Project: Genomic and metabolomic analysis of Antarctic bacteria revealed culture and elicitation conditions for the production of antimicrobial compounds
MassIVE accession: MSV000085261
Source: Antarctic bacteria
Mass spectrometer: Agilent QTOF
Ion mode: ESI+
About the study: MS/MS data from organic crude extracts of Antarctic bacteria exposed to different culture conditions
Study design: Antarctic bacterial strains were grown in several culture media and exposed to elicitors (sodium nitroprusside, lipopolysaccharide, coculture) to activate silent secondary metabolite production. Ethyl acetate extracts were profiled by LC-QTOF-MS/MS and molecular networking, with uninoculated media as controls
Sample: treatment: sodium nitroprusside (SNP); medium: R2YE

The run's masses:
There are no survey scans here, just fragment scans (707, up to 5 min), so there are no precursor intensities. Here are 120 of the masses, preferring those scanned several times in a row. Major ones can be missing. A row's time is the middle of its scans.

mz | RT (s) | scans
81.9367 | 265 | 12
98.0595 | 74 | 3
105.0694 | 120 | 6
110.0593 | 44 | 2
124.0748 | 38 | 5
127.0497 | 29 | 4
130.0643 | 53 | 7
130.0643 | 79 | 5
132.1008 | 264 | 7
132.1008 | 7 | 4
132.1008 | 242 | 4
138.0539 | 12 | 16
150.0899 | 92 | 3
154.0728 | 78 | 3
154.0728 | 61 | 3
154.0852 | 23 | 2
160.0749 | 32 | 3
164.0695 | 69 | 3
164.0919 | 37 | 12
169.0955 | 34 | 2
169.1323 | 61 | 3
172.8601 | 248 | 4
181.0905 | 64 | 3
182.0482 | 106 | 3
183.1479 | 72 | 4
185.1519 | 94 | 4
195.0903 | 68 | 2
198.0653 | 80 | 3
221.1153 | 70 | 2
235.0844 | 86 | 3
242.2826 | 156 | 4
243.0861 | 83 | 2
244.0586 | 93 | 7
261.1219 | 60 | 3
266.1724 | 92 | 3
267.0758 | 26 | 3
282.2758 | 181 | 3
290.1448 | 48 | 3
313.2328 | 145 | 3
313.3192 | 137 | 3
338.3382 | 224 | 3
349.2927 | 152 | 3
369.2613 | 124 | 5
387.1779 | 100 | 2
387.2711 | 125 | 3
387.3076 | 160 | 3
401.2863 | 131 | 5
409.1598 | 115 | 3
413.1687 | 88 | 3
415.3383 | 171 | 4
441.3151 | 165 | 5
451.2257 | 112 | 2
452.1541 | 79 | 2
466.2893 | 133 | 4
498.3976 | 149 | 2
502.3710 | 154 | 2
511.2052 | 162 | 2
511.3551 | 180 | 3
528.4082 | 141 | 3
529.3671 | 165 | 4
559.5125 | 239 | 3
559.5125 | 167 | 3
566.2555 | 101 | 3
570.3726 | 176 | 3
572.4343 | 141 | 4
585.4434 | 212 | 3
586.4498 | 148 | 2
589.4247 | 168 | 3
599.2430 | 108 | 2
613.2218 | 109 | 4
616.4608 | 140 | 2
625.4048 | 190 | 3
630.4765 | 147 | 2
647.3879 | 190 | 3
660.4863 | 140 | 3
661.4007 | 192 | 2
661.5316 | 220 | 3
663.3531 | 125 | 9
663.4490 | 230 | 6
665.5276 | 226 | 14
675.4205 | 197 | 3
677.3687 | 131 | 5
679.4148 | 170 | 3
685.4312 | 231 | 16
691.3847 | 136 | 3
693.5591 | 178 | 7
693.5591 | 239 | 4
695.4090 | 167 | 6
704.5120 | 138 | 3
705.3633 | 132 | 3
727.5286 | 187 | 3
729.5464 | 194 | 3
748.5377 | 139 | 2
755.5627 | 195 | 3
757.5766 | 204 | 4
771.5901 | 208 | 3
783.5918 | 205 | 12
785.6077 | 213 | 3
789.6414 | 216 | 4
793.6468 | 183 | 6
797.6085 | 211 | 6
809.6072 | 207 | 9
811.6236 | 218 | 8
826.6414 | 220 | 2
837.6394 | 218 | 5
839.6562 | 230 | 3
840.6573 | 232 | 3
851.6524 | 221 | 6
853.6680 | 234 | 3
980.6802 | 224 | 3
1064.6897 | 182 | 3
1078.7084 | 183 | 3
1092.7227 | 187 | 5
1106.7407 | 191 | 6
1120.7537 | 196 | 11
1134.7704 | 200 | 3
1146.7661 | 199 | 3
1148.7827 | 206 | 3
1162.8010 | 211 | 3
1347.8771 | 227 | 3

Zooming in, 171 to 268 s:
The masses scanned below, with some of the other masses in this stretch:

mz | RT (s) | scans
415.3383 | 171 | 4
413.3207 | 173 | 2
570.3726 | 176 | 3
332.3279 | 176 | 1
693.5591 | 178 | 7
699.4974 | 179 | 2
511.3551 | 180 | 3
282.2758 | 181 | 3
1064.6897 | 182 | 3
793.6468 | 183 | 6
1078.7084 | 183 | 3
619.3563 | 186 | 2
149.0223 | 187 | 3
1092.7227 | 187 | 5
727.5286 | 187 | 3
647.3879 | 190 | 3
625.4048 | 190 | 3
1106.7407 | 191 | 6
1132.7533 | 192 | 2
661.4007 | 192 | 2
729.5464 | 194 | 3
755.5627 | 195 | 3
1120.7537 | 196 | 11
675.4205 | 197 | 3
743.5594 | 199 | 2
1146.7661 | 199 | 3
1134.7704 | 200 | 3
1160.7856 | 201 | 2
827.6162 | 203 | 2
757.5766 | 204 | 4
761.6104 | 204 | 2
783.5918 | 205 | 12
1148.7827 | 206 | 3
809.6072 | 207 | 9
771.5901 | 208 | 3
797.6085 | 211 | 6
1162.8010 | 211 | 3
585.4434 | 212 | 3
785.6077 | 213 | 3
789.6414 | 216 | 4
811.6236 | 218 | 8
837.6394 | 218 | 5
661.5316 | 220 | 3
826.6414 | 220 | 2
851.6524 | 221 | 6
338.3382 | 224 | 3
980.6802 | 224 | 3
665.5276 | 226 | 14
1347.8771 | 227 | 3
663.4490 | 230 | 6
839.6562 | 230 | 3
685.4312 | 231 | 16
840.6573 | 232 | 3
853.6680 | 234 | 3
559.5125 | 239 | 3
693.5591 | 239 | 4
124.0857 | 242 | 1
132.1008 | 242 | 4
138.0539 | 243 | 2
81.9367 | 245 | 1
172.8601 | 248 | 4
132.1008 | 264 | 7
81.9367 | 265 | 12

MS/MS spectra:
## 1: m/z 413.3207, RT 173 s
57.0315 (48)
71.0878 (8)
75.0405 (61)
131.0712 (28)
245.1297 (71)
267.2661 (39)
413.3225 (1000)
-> Ion formula probably C24H45O5+. A better scan would help confirm this.

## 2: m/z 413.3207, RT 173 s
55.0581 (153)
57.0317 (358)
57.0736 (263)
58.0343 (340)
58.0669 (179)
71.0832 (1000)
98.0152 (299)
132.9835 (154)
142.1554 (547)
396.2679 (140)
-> Ion formula probably C24H45O5+. A better scan would help confirm this. Some main peaks are unassigned, so the spectrum may be mixed.

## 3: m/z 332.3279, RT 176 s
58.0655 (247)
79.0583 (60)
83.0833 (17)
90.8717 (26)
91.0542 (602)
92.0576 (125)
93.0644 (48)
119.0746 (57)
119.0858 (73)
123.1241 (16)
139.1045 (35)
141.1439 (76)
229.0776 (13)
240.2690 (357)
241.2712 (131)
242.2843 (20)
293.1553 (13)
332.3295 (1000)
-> Likely Benzyl-dimethyl-tetradecylammonium, CCCCCCCCCCCCCC[N+](C)(C)Cc1ccccc1 or a close isomer (C23H42N, [M]+). Class: Benzene and substituted derivatives. A better scan would help confirm this.
Peaks: m/z 58.0655 C3H8N+; m/z 91.0542 C7H7+; m/z 119.0858 C9H11+; m/z 240.2690 C16H34N+ loss of C7H8; m/z 332.3295 C23H42N+ precursor

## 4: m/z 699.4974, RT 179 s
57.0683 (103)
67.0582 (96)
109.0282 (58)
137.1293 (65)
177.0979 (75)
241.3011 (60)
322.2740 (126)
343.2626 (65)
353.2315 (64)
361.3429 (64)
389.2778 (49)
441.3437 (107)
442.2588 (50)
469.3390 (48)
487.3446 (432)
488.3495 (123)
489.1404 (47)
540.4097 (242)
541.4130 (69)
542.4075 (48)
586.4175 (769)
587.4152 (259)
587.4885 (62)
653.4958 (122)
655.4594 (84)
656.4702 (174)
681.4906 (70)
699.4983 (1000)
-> Neutral losses: CH2O2 to 653.4958. Low-mass fragments fit 57.0683 C4H9+.

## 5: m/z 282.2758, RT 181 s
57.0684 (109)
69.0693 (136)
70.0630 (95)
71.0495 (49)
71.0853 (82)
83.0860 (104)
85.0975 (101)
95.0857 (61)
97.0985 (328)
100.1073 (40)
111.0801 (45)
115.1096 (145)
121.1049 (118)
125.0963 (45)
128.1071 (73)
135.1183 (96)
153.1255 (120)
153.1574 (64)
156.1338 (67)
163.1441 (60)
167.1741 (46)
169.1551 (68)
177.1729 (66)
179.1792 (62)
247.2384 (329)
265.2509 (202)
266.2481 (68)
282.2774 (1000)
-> Ion formula probably C18H36NO+.

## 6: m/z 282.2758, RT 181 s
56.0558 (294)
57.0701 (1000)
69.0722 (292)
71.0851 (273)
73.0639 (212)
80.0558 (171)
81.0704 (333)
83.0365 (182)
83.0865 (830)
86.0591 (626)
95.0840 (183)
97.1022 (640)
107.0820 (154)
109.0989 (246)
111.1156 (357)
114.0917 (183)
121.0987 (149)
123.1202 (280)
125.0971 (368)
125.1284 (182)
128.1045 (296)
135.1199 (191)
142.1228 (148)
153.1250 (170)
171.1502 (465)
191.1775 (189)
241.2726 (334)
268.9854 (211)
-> Ion formula probably C18H36NO+.
Peaks: m/z 57.0701 C4H9+; m/z 71.0851 C5H11+; m/z 73.0639 C4H9O+; m/z 81.0704 C6H9+; m/z 83.0865 C6H11+; m/z 86.0591 C4H8NO+; m/z 95.0840 C7H11+; m/z 97.1022 C7H13+; m/z 111.1156 C8H15+; m/z 114.0917 C6H12NO+; m/z 125.0971 C8H13O+; m/z 142.1228 C8H16NO+

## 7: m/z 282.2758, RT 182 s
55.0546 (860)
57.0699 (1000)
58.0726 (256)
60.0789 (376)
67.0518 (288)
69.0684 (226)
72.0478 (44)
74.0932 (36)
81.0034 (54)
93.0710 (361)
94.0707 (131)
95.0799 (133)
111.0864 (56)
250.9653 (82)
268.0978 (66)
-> Ion C18H36NO+, likely [M+H]+ of C18H35NO; structure open.
Peaks: m/z 55.0546 C4H7+; m/z 57.0699 C4H9+; m/z 60.0789 C3H10N+; m/z 69.0684 C5H9+; m/z 93.0710 C7H9+

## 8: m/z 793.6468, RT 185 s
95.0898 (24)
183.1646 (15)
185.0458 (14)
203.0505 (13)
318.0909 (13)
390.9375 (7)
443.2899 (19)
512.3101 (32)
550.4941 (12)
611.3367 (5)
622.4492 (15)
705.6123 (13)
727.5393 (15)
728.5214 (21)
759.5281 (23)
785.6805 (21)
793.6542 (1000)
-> Ion formula probably C52H86N2NaO2+. Another ion of the same compound would help confirm this.

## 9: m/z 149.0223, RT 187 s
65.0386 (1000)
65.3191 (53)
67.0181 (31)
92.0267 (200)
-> The ion is C8H5O3+.
Peaks: m/z 65.0386 C5H5+ loss of C3O3

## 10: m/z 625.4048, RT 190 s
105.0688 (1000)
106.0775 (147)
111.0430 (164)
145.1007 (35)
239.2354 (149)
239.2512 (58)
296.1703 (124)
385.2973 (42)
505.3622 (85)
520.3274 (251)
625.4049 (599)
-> Formula candidates: C31H62O10P+ 0.11.

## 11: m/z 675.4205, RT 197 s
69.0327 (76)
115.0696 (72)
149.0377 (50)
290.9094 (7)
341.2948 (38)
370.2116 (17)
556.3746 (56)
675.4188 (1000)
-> Ion C40H60NaO7+, likely [M+Na]+ of C40H60O7; structure open. A better scan would help confirm this.
Peaks: m/z 69.0327 C4H5O+; m/z 675.4188 C40H60NaO7+ precursor

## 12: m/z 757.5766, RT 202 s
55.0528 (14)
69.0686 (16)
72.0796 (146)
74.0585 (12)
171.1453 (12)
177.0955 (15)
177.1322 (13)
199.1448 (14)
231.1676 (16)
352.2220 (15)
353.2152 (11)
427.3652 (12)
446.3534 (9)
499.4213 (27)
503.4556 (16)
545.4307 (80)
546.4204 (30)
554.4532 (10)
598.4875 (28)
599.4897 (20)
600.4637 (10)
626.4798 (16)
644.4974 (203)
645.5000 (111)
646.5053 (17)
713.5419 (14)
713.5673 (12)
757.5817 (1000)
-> Formula candidates: C44H77N4O6+ 0.11. Low-mass fragments fit 74.0585 C3H8NO+, 72.0796 C4H10N+, 69.0686 C5H9+, 55.0528 C4H7+.

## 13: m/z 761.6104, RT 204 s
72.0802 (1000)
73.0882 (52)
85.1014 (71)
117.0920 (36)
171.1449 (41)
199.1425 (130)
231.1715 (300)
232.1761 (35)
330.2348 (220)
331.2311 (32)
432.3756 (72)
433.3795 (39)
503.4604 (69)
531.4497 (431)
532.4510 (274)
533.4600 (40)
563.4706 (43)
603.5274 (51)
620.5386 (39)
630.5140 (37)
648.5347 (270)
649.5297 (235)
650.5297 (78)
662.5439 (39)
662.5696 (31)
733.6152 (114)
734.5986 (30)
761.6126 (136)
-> Neutral losses: CO to 733.6152. Low-mass fragments fit 85.1014 C6H13+, 72.0802 C4H10N+.

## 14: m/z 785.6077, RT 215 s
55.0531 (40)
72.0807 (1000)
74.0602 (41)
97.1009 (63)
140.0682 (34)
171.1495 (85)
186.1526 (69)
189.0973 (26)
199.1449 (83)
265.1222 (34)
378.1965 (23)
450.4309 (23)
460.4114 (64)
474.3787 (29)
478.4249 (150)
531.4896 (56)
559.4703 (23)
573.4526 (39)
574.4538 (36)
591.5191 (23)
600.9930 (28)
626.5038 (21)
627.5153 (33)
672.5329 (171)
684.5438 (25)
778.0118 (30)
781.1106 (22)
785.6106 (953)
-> Low-mass fragments fit 97.1009 C7H13+, 72.0807 C4H10N+.

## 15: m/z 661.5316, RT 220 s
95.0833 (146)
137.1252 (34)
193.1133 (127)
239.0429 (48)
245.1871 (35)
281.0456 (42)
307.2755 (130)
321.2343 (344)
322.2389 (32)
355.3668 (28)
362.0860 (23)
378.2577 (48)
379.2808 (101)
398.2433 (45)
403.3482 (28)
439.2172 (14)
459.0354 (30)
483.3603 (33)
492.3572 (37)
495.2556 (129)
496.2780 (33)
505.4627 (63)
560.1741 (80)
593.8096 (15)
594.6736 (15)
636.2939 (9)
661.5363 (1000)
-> Ion formula probably C39H74NaO6+. A better scan would help confirm this.

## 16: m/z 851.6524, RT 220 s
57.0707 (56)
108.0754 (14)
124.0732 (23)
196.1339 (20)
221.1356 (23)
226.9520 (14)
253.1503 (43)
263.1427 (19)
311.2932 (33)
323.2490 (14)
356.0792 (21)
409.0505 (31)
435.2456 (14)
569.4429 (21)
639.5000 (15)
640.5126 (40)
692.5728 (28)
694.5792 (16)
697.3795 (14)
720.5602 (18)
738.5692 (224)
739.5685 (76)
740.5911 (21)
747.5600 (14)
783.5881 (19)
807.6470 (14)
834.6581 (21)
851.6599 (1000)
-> Low-mass fragments fit 57.0707 C4H9+.

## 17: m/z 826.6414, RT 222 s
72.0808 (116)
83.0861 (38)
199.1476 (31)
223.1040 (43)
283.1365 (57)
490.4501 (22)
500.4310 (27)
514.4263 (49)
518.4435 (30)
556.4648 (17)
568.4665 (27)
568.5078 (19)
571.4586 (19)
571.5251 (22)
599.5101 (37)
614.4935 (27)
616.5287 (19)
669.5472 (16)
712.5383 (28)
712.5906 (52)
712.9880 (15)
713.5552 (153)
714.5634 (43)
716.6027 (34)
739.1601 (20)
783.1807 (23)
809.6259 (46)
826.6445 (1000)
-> Low-mass fragments fit 83.0861 C6H11+, 72.0808 C4H10N+.

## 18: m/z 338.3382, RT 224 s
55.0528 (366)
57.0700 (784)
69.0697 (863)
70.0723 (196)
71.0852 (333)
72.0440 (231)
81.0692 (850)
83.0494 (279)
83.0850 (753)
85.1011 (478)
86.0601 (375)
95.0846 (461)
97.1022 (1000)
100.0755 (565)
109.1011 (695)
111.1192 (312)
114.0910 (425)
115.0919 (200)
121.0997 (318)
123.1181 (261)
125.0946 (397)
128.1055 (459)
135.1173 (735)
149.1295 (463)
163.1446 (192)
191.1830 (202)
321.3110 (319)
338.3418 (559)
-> Ion formula probably C22H44NO+.
Peaks: m/z 55.0528 C4H7+; m/z 57.0700 C4H9+; m/z 69.0697 C5H9+; m/z 71.0852 C5H11+; m/z 72.0440 C3H6NO+; m/z 81.0692 C6H9+; m/z 83.0494 C5H7O+; m/z 83.0850 C6H11+; m/z 85.1011 C6H13+; m/z 86.0601 C4H8NO+; m/z 95.0846 C7H11+; m/z 97.1022 C7H13+; m/z 100.0755 C5H10NO+; m/z 109.1011 C8H13+; m/z 114.0910 C6H12NO+; m/z 121.0997 C9H13+; m/z 123.1181 C9H15+; m/z 125.0946 C8H13O+; m/z 128.1055 C7H14NO+; m/z 135.1173 C10H15+; m/z 321.3110 C22H41O+ loss of NH3; m/z 338.3418 C22H44NO+ precursor

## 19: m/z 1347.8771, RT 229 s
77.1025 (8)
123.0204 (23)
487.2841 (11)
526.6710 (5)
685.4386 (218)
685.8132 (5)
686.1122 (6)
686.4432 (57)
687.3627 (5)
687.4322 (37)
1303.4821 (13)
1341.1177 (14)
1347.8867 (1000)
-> The ion is C84H126NaO8P2+. Another ion of the same compound would help confirm this.

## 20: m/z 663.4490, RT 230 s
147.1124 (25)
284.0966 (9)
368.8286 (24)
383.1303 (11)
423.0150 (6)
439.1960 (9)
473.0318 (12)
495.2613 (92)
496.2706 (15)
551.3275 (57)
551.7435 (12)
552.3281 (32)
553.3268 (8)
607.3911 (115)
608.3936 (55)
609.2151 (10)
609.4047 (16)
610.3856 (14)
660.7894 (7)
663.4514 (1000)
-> C42H63O4P, [M+H]+: Tris(2,4-di-tert-butylphenyl)phosphate or an isomer (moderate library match). CC(C)(C)c1ccc(OP(=O)(Oc2ccc(C(C)(C)C)cc2C(C)(C)C)Oc2ccc(C(C)(C)C)cc2C(C)(C)C)c(C(C)(C)C)c1. Belongs to Organic acids and derivatives / Organic phosphoric acids and derivatives.
Peaks: m/z 551.3275 C34H48O4P+; m/z 607.3911 C38H56O4P+ loss of C4H8; m/z 663.4514 C42H64O4P+ precursor

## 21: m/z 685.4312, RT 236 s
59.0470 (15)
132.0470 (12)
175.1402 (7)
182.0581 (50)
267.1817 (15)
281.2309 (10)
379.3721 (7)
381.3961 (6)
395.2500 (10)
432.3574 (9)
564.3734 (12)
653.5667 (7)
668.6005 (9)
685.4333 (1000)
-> Comes out with scan 20, and the two masses fit one molecule, C42H63O4P, as [M+H]+ there and [M+Na]+ here. The ion is then C42H63NaO4P+.

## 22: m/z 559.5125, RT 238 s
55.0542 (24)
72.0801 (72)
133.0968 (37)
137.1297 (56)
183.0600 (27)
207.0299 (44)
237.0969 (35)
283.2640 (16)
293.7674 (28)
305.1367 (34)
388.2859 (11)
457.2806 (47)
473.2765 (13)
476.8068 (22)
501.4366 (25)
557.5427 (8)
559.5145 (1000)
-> Ion formula probably C34H68N2NaO2+. Another ion of the same compound would help confirm this.

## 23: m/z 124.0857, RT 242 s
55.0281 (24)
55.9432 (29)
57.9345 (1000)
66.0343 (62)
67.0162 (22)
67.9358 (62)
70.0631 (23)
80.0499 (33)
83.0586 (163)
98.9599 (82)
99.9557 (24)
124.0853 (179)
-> Ion formula probably C6H10N3+. Some main peaks are unassigned, so the spectrum may be mixed.

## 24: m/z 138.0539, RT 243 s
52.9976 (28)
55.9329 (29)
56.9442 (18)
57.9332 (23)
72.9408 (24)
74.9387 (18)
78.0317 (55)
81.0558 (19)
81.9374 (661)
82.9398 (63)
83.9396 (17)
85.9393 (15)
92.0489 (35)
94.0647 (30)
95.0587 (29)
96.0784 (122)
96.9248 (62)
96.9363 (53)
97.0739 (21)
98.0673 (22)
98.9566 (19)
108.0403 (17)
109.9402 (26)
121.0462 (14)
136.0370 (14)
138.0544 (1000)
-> Ion formula probably C7H8NO2+.

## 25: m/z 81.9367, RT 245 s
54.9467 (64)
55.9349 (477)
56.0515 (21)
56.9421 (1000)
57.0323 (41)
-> Reads as inorganic or metal-containing ion.

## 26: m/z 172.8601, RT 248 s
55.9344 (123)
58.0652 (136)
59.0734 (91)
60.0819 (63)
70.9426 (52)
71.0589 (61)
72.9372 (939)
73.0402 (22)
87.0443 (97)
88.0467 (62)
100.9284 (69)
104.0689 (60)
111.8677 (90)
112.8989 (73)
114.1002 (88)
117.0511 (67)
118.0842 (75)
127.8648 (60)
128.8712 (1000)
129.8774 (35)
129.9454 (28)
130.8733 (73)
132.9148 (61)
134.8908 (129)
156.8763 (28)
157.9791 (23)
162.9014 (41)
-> Reads as inorganic or metal-containing ion.

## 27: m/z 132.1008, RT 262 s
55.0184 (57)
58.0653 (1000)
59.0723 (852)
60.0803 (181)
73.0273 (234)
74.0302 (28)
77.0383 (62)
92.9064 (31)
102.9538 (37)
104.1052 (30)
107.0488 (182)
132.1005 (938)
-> [M+H]+ of C6H13NO2; a weak lead is Beta-alanine betaine, C[N+](C)(C)CCC(=O)[O-] or something close to it.
Peaks: m/z 55.0184 C3H3O+; m/z 58.0653 C3H8N+ loss of C3H6O2; m/z 60.0803 C3H10N+ loss of C3H4O2; m/z 73.0273 C3H5O2+ loss of C3H9N; m/z 132.1005 C6H14NO2+ precursor
Possible structures for C6H13NO2 [M+H]+ (probability): Beta-alanine betaine, C[N+](C)(C)CCC(=O)[O-]: 0.45; something else: 0.55

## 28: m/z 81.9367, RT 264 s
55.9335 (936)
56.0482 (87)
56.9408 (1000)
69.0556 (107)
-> Reads as iron adduct ion (FeCN+). A better scan would help confirm this.

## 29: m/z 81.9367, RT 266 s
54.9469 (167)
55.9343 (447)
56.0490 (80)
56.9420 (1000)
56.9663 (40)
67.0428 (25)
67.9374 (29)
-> Reads as inorganic or metal-containing ion.

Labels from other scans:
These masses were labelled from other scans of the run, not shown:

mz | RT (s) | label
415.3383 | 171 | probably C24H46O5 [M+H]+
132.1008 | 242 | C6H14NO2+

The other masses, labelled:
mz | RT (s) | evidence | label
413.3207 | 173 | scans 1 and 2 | tentatively C24H45O5+
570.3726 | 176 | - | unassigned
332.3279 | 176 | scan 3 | likely Benzyl-dimethyl-tetradecylammonium or an isomer, C23H42N [M]+, usually a lab contaminant
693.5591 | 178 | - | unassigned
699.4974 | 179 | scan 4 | unassigned
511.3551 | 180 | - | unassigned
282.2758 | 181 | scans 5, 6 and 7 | probably C18H35NO [M+H]+
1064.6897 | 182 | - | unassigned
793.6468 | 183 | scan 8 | tentatively C52H86N2NaO2+
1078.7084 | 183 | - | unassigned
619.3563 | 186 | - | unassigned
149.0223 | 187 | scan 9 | C8H5O3+
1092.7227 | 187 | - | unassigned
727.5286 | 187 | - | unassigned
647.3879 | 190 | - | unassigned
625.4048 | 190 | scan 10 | unassigned
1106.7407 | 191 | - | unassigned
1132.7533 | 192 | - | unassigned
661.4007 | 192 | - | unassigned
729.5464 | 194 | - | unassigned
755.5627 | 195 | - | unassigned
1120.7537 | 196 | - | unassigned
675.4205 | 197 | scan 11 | probably C40H60O7 [M+Na]+
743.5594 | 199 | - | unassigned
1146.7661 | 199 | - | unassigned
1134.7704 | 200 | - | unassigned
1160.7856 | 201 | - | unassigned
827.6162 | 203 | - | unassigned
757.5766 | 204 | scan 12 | unassigned
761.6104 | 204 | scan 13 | unassigned
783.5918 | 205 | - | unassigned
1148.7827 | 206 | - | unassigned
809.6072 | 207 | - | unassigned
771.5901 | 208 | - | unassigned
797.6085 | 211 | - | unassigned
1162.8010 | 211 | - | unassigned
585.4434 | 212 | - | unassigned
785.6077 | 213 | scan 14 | unassigned
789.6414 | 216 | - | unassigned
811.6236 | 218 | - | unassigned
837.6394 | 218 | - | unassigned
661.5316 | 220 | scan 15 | tentatively C39H74NaO6+
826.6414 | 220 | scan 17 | unassigned
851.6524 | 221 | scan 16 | unassigned
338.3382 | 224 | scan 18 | tentatively C22H44NO+
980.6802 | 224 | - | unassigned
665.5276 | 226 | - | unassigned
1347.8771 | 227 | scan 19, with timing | probably [2M+Na]+ of the molecule that gives 663.4490 (tentatively Tris(2,4-di-tert-butylphenyl)phosphate or an isomer), usually a lab contaminant
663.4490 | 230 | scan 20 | tentatively Tris(2,4-di-tert-butylphenyl)phosphate or an isomer, C42H63O4P [M+H]+, usually a lab contaminant
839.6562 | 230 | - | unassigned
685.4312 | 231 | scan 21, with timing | probably [M+Na]+ of the molecule that gives 663.4490 (tentatively Tris(2,4-di-tert-butylphenyl)phosphate or an isomer), usually a lab contaminant
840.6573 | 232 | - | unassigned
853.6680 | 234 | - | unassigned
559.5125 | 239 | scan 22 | tentatively C34H68N2NaO2+
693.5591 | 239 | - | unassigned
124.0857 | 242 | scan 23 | tentatively C6H10N3+ (the spectrum may be mixed)
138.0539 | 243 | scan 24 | tentatively C7H8NO2+
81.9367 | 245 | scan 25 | probably an inorganic or metal-containing ion
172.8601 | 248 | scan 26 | probably an inorganic or metal-containing ion
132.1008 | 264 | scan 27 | tentatively Beta-alanine betaine or an isomer, C6H13NO2 [M+H]+
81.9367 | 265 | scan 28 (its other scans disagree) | probably an iron adduct ion

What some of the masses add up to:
- At 230 s, 3 masses probably come from one molecule, tentatively Tris(2,4-di-tert-butylphenyl)phosphate or an isomer (C42H63O4P), usually a lab contaminant: 663.4490 [M+H]+, 685.4312 [M+Na]+ and 1347.8771 [2M+Na]+.